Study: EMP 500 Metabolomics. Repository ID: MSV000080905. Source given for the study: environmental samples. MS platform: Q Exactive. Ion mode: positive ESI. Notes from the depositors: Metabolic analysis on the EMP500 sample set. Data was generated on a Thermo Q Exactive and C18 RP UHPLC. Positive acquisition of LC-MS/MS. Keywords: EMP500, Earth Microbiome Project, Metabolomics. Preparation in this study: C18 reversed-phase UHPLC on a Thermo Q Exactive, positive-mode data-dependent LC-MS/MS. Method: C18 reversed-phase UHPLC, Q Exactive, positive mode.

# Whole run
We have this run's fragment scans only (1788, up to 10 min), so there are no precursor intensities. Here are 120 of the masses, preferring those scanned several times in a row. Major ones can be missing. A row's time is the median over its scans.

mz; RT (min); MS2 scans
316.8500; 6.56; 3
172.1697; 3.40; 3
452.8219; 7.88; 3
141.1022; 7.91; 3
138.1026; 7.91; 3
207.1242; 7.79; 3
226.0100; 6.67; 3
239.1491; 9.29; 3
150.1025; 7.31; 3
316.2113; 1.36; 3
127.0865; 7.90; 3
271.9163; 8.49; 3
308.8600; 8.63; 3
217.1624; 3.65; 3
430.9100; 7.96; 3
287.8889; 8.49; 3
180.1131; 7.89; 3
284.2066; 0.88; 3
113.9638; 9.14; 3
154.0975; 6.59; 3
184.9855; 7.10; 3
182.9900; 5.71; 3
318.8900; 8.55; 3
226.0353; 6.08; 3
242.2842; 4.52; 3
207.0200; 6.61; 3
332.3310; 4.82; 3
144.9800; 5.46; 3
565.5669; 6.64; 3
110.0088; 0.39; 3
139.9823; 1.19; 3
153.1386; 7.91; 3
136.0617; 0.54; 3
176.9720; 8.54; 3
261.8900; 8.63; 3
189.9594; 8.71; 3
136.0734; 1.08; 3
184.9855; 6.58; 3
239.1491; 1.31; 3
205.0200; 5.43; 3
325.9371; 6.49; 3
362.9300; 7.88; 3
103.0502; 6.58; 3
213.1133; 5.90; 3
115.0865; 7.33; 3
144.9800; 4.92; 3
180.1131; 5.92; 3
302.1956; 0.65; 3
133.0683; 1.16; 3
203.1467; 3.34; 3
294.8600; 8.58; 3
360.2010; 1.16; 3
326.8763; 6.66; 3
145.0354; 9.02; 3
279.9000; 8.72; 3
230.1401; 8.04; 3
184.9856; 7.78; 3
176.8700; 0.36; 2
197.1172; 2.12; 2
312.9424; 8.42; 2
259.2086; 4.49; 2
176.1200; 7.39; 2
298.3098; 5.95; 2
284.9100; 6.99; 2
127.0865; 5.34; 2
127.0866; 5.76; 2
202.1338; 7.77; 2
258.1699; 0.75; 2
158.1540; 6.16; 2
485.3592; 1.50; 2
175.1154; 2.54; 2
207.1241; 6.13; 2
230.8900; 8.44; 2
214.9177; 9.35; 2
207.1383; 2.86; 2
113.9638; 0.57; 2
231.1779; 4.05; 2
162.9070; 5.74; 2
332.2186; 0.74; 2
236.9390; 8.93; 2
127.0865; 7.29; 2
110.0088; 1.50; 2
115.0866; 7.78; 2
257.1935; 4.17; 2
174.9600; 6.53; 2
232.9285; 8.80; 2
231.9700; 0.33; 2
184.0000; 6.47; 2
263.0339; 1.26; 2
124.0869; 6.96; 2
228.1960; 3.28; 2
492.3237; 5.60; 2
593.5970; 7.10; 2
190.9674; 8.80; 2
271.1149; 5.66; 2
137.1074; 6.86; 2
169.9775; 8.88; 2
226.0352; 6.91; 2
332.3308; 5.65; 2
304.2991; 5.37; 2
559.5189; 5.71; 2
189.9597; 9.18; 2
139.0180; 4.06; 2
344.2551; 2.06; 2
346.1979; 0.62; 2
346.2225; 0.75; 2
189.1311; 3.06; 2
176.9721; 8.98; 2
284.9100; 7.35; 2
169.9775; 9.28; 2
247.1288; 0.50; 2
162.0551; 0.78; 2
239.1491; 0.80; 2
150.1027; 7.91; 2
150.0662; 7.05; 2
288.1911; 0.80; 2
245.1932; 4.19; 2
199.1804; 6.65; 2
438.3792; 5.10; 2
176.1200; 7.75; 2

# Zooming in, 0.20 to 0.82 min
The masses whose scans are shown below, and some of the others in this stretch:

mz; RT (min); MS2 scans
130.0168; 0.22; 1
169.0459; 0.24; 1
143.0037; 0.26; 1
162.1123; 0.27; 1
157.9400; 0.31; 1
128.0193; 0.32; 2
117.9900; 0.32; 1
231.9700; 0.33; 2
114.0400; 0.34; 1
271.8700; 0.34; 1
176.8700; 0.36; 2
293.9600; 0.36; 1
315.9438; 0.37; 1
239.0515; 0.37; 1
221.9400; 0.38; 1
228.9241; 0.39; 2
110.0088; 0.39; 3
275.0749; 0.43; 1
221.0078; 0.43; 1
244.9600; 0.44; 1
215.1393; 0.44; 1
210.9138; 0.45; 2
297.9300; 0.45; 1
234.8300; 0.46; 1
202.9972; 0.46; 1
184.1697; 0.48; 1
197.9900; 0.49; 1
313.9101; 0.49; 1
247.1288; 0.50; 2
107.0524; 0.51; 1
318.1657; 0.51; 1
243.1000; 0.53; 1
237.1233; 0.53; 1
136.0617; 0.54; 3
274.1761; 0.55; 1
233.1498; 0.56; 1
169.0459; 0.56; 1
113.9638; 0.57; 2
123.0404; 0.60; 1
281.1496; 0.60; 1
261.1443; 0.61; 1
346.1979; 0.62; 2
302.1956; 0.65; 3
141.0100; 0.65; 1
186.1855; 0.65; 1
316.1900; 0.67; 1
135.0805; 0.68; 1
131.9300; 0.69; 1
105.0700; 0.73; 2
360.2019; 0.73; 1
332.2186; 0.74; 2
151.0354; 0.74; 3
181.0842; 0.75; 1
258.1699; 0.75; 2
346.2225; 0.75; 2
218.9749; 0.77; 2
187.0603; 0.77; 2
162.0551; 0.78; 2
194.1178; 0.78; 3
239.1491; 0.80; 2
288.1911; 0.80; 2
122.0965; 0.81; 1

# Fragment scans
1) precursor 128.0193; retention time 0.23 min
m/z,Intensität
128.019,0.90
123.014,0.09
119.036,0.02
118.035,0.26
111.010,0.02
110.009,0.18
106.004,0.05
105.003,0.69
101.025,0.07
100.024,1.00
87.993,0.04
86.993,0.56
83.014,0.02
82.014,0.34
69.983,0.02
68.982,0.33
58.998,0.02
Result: Likely magnesium adduct ion: MgC3H6NO3+. (p = 0.73)

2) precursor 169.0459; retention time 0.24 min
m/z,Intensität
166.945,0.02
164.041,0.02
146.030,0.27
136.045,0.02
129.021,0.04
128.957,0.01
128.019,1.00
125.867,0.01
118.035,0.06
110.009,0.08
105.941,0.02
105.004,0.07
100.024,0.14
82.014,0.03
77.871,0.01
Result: Likely magnesium adduct ion: MgC5H9N2O3+. (p = 0.93)

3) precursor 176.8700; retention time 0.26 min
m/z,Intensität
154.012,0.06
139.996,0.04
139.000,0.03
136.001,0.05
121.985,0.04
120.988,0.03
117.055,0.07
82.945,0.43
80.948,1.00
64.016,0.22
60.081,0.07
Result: Reads as inorganic or metal-containing ion. This scan alone may not settle the call. (p = 0.78)

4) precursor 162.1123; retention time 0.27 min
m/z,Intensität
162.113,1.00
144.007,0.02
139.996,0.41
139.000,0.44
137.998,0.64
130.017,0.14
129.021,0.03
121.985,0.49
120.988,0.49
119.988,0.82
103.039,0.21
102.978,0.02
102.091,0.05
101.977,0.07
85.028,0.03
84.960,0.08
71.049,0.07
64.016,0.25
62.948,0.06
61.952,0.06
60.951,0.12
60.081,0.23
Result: Composition C7H16NO3+; not identified further. Much of the strong signal is not assigned to this ion.

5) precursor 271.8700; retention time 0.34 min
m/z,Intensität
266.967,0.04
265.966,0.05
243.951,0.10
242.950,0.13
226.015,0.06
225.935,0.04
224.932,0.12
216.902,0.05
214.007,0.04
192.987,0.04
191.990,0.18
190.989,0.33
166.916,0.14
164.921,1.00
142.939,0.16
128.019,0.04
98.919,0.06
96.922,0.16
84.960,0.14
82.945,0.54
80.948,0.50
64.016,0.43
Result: Reads as inorganic or metal-containing ion. (p = 0.80)

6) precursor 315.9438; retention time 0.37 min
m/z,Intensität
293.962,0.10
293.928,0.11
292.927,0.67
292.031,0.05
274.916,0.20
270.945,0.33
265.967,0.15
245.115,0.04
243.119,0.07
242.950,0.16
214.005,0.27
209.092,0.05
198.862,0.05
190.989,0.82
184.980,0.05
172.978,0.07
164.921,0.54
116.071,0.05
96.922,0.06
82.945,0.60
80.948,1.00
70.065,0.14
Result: Reads as inorganic or metal-containing ion. (p = 0.65)

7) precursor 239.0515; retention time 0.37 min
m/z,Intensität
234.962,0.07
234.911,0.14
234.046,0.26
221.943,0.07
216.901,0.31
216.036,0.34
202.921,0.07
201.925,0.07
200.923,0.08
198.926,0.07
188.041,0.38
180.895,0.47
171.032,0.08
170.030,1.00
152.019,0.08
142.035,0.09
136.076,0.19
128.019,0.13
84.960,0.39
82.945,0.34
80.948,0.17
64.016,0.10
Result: No formula scored well. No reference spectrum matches.

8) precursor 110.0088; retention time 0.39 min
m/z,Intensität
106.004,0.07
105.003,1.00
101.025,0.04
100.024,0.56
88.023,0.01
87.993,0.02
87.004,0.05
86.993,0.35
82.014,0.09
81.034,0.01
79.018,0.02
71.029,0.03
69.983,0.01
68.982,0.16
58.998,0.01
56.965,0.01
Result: Likely magnesium adduct ion: MgC3H4NO2+. (p = 0.96)

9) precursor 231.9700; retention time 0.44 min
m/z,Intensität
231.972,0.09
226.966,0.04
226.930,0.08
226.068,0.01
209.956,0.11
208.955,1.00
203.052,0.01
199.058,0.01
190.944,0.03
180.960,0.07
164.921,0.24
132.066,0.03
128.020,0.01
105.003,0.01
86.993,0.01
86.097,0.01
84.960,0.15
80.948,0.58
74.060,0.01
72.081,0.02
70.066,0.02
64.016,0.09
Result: Reads as inorganic or metal-containing ion. (p = 0.80)

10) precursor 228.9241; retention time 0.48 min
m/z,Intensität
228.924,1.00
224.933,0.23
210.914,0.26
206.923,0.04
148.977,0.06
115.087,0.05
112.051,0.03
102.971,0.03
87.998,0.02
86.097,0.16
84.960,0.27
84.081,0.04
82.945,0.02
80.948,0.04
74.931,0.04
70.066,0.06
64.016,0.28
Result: Reads as inorganic or metal-containing ion. This scan alone may not settle the call. (p = 0.78)

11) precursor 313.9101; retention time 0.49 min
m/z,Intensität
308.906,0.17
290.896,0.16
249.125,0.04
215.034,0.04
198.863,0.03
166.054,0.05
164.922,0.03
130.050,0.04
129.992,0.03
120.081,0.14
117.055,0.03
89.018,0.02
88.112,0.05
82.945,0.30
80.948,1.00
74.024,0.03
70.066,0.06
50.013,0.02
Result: Reads as inorganic or metal-containing ion. (p = 0.80)

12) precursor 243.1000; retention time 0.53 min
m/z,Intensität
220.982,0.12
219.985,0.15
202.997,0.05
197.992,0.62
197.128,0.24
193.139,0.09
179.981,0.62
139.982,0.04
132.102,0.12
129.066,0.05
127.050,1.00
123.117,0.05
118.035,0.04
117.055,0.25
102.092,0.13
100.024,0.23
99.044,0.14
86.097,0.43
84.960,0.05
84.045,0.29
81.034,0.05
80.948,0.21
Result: Fragments with one fitting formula: 123.117 C9H15+, 117.055 C5H9O3+, 86.097 C5H12N+, 84.045 C4H6NO+. Often a marker: 86.097 (leucine or isoleucine immonium), 84.045 (glutamate or glutamine fragment); isomers are possible. No formula scored well. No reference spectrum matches.

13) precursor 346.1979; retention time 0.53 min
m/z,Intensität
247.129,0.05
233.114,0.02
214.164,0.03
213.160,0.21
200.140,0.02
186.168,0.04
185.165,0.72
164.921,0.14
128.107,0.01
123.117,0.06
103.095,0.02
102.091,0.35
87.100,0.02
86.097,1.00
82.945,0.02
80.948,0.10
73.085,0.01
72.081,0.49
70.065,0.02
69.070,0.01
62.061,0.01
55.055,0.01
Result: Ion C15H28N3O6+, likely [M+H]+ of C15H27N3O6; structure open. This scan alone may not settle the call. (p = 0.89).
Chance of each structure for C15H27N3O6 [M+H]+:
- Glu-Val-Val, CC(C)C(NC(=O)C(NC(=O)C(N)CCC(=O)O)C(C)C)C(=O)O 0.39
- Leu-Asp-Val, CC(C)CC(N)C(=O)NC(CC(=O)O)C(=O)NC(C(=O)O)C(C)C 0.04
- Asp-Leu-Val, CC(C)CC(NC(=O)C(N)CC(=O)O)C(=O)NC(C(=O)O)C(C)C 0.04
- something else 0.53
Fragment ions:
- 72.081 = C4H10N+
- 86.097 = C5H12N+
- 102.091 = C5H12NO+
- 123.117 = C9H15+
- 185.165 = C10H21N2O+
- 213.160 = C11H21N2O2+
- 247.129 = C10H19N2O5+

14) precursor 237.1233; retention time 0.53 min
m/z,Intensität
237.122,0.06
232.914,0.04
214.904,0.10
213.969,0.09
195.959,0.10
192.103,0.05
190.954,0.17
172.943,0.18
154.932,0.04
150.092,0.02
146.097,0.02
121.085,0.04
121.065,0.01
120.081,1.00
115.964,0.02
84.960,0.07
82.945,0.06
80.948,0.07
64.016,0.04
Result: Ion C12H17N2O3+, likely [M+H]+ of C12H16N2O3; structure open. (p = 0.90).
Fragment ions:
- 120.081 = C8H10N+
- 192.103 = C11H14NO2+
- 237.122 = C12H17N2O3+ precursor

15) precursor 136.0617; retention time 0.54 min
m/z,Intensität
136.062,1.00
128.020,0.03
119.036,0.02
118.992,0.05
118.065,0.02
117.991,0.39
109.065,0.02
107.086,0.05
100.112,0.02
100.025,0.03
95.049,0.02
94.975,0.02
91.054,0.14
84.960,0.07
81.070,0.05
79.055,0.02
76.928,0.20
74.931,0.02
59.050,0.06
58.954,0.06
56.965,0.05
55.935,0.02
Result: Composition C5H6N5+; not identified further.

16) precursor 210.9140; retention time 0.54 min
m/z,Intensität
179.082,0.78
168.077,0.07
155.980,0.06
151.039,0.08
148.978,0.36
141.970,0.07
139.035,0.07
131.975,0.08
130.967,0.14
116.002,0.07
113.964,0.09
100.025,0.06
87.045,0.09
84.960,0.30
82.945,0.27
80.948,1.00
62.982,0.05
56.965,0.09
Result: Reads as inorganic or metal-containing ion. (p = 0.80)

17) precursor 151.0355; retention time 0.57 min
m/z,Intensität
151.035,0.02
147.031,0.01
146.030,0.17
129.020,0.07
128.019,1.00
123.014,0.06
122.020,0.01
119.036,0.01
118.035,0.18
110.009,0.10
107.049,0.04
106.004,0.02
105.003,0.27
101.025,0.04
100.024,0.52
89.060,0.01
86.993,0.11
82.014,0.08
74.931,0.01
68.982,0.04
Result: Likely magnesium adduct ion: MgC5H7N2O2+. (p = 0.79)

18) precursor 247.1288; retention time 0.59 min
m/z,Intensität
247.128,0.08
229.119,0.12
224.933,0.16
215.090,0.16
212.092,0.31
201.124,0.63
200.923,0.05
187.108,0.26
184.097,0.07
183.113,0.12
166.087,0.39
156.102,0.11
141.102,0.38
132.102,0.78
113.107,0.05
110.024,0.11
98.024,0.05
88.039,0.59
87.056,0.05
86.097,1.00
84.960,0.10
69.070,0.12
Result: Ion C10H19N2O5+, likely [M+H]+ of C10H18N2O5; structure open. (p = 0.97). Class: Carboxylic acids and derivatives.
Fragment ions:
- 69.070 = C5H9+
- 86.097 = C5H12N+
- 87.056 = C3H7N2O+
- 88.039 = C3H6NO2+
- 98.024 = C4H4NO2+
- 110.024 = C5H4NO2+
- 113.107 = C6H13N2+
- 132.102 = C6H14NO2+
- 141.102 = C7H13N2O+
- 156.102 = C8H14NO2+
- 166.087 = C9H12NO2+
- 183.113 = C9H15N2O2+
- 184.097 = C9H14NO3+
- 187.108 = C8H15N2O3+
- 201.124 = C9H17N2O3+
- 212.092 = C10H14NO4+
- 229.119 = C10H17N2O4+
- 247.128 = C10H19N2O5+ precursor

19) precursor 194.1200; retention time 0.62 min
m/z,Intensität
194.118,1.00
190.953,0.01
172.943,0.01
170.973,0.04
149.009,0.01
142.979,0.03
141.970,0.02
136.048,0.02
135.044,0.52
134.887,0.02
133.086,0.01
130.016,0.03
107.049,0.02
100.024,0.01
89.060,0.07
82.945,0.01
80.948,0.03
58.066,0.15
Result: Ion C11H16NO2+, likely [M+H]+ of C11H15NO2; structure open. (p = 0.84).
Chance of each structure for C11H15NO2 [M+H]+:
- Butyl 4-aminobenzoate, CCCCOC(=O)c1ccc(N)cc1 0.20
- pentyl pyridine-4-carboxylate, CCCCCOC(=O)c1ccncc1 0.04
- something else 0.76
Fragment ions:
- 58.066 = C3H8N+
- 107.049 = C7H7O+
- 135.044 = C8H7O2+
- 194.118 = C11H16NO2+ precursor

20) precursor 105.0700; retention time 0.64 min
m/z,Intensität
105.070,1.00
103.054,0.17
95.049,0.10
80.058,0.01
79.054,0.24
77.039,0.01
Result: Composition C8H9+; not identified further.

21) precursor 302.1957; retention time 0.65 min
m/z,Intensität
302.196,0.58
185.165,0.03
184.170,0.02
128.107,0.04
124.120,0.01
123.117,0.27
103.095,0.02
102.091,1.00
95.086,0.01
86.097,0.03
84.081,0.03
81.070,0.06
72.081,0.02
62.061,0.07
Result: [M+H]+ of C15H27NO5; best candidate, uncertain: CC1(C)CC(OC(=O)CCC(=O)O)CC(C)(C)N1CCO. (p = 0.65).
Chance of each structure for C15H27NO5 [M+H]+:
- CC1(C)CC(OC(=O)CCC(=O)O)CC(C)(C)N1CCO 0.65
- CC1(C)CC(O)CC(C)(C)N1CCOC(=O)CCC(=O)O 0.05
- CCON1C(C)(C)CC(OC(=O)CCC(=O)O)CC1(C)C 0.04
- CC(O)N1C(C)(C)CC(OC(=O)CCC(=O)O)CC1(C)C 0.03
- something else 0.23
Fragment ions:
- 62.061 = C2H8NO+
- 81.070 = C6H9+
- 102.091 = C5H12NO+
- 123.117 = C9H15+
- 302.196 = C15H28NO5+ precursor

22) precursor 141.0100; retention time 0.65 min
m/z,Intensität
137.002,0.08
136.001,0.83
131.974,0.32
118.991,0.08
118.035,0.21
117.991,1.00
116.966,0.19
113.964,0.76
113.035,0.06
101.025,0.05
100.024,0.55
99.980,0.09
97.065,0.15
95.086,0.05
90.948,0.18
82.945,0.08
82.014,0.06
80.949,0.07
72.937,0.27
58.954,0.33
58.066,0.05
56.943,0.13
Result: No formula scored well. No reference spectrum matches.

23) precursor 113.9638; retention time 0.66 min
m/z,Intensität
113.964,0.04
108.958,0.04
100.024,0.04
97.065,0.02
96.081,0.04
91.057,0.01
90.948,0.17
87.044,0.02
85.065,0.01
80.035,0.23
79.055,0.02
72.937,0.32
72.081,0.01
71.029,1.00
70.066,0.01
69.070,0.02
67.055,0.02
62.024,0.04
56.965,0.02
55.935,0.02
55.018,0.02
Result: Likely iron adduct ion: FeC2H4NO+. This scan alone may not settle the call. (p = 0.95)

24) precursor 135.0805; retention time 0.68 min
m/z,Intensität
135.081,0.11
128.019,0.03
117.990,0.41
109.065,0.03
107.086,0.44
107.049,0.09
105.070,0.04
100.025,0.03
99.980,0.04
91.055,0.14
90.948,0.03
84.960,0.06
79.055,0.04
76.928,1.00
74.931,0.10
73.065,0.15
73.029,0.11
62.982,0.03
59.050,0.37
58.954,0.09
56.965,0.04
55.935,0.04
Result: Ion formula probably C9H11O+. May be an in-source fragment. Much of the strong signal is not assigned to this ion.

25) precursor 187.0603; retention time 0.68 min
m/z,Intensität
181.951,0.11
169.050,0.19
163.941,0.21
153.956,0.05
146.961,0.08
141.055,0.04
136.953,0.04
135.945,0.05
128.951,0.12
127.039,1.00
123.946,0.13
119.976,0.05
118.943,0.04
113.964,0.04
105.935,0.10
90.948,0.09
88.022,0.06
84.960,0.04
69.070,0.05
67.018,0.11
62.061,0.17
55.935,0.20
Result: Ion C8H11O5+, likely [M+H]+ of C8H10O5; structure open. (p = 0.79).
Fragment ions:
- 67.018 = C4H3O+
- 69.070 = C5H9+
- 127.039 = C6H7O3+
- 169.050 = C8H9O4+

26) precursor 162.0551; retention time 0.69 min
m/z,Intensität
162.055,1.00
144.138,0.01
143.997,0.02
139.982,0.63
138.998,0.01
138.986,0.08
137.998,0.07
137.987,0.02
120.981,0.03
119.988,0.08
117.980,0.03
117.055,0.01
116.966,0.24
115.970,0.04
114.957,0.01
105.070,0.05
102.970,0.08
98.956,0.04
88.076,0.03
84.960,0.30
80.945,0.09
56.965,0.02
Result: Likely magnesium adduct ion: MgC3H12N3OS+. (p = 0.56)

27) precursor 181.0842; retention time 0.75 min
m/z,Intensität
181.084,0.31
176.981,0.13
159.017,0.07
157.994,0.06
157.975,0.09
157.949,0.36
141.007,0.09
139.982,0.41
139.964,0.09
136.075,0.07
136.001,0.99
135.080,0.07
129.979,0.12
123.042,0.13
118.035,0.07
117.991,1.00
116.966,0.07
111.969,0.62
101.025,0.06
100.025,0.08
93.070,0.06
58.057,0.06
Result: Ion formula probably C8H14NaO3+. The call may need more than this one scan. Much of the strong signal is not assigned to this ion.

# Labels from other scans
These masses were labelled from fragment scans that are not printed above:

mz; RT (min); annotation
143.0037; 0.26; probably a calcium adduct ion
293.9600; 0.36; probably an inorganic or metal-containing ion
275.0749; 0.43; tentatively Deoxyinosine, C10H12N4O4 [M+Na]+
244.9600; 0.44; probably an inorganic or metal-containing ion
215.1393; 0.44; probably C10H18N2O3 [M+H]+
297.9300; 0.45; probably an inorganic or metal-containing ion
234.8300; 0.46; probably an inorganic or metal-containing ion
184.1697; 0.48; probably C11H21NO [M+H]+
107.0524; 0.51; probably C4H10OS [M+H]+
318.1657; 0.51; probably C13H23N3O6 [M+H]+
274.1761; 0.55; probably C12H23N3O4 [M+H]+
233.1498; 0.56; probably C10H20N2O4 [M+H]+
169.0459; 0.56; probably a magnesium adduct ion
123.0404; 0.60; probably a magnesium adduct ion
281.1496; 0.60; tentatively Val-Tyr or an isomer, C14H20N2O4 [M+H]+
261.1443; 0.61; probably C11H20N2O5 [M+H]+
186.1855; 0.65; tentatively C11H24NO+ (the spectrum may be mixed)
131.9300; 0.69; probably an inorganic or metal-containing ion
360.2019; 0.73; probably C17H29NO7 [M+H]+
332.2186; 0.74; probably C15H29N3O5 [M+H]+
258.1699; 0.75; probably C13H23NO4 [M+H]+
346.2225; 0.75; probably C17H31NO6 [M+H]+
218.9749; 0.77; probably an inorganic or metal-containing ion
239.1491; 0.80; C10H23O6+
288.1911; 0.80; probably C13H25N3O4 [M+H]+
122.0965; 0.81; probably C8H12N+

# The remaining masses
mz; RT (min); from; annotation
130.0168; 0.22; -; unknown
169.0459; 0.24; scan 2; probably a magnesium adduct ion
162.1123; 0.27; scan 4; probably C7H16NO3+ (the spectrum may be mixed)
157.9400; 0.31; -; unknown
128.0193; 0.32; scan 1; probably a magnesium adduct ion
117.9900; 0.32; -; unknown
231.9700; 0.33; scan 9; probably an inorganic or metal-containing ion
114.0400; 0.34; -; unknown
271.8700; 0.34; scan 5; probably an inorganic or metal-containing ion
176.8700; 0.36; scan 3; probably an inorganic or metal-containing ion
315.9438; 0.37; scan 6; probably an inorganic or metal-containing ion
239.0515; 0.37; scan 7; unknown
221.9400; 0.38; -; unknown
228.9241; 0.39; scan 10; probably an inorganic or metal-containing ion
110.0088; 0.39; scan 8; probably a magnesium adduct ion
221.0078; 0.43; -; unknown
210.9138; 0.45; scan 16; probably an inorganic or metal-containing ion
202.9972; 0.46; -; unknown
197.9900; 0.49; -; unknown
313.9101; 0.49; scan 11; probably an inorganic or metal-containing ion
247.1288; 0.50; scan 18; probably C10H18N2O5 [M+H]+
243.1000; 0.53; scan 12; unknown
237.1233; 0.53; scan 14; probably C12H16N2O3 [M+H]+
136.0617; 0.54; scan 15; probably C5H6N5+
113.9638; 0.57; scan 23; probably an iron adduct ion
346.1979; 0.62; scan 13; probably C15H27N3O6 [M+H]+
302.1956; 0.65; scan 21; tentatively CC1(C)CC(OC(=O)CCC(=O)O)CC(C)(C)N1CCO, C15H27NO5 [M+H]+, usually a lab contaminant
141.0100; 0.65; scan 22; unknown
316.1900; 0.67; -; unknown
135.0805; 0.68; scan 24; tentatively C9H11O+ (the spectrum may be mixed)
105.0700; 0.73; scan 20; probably C8H9+
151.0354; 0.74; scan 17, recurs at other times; probably a magnesium adduct ion (perhaps background, or a peak's tail)
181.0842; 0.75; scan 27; tentatively C8H14NaO3+ (the spectrum may be mixed)
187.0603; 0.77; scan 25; probably C8H10O5 [M+H]+
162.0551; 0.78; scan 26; probably a magnesium adduct ion
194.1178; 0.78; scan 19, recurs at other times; probably C11H15NO2 [M+H]+ (perhaps background, or a peak's tail)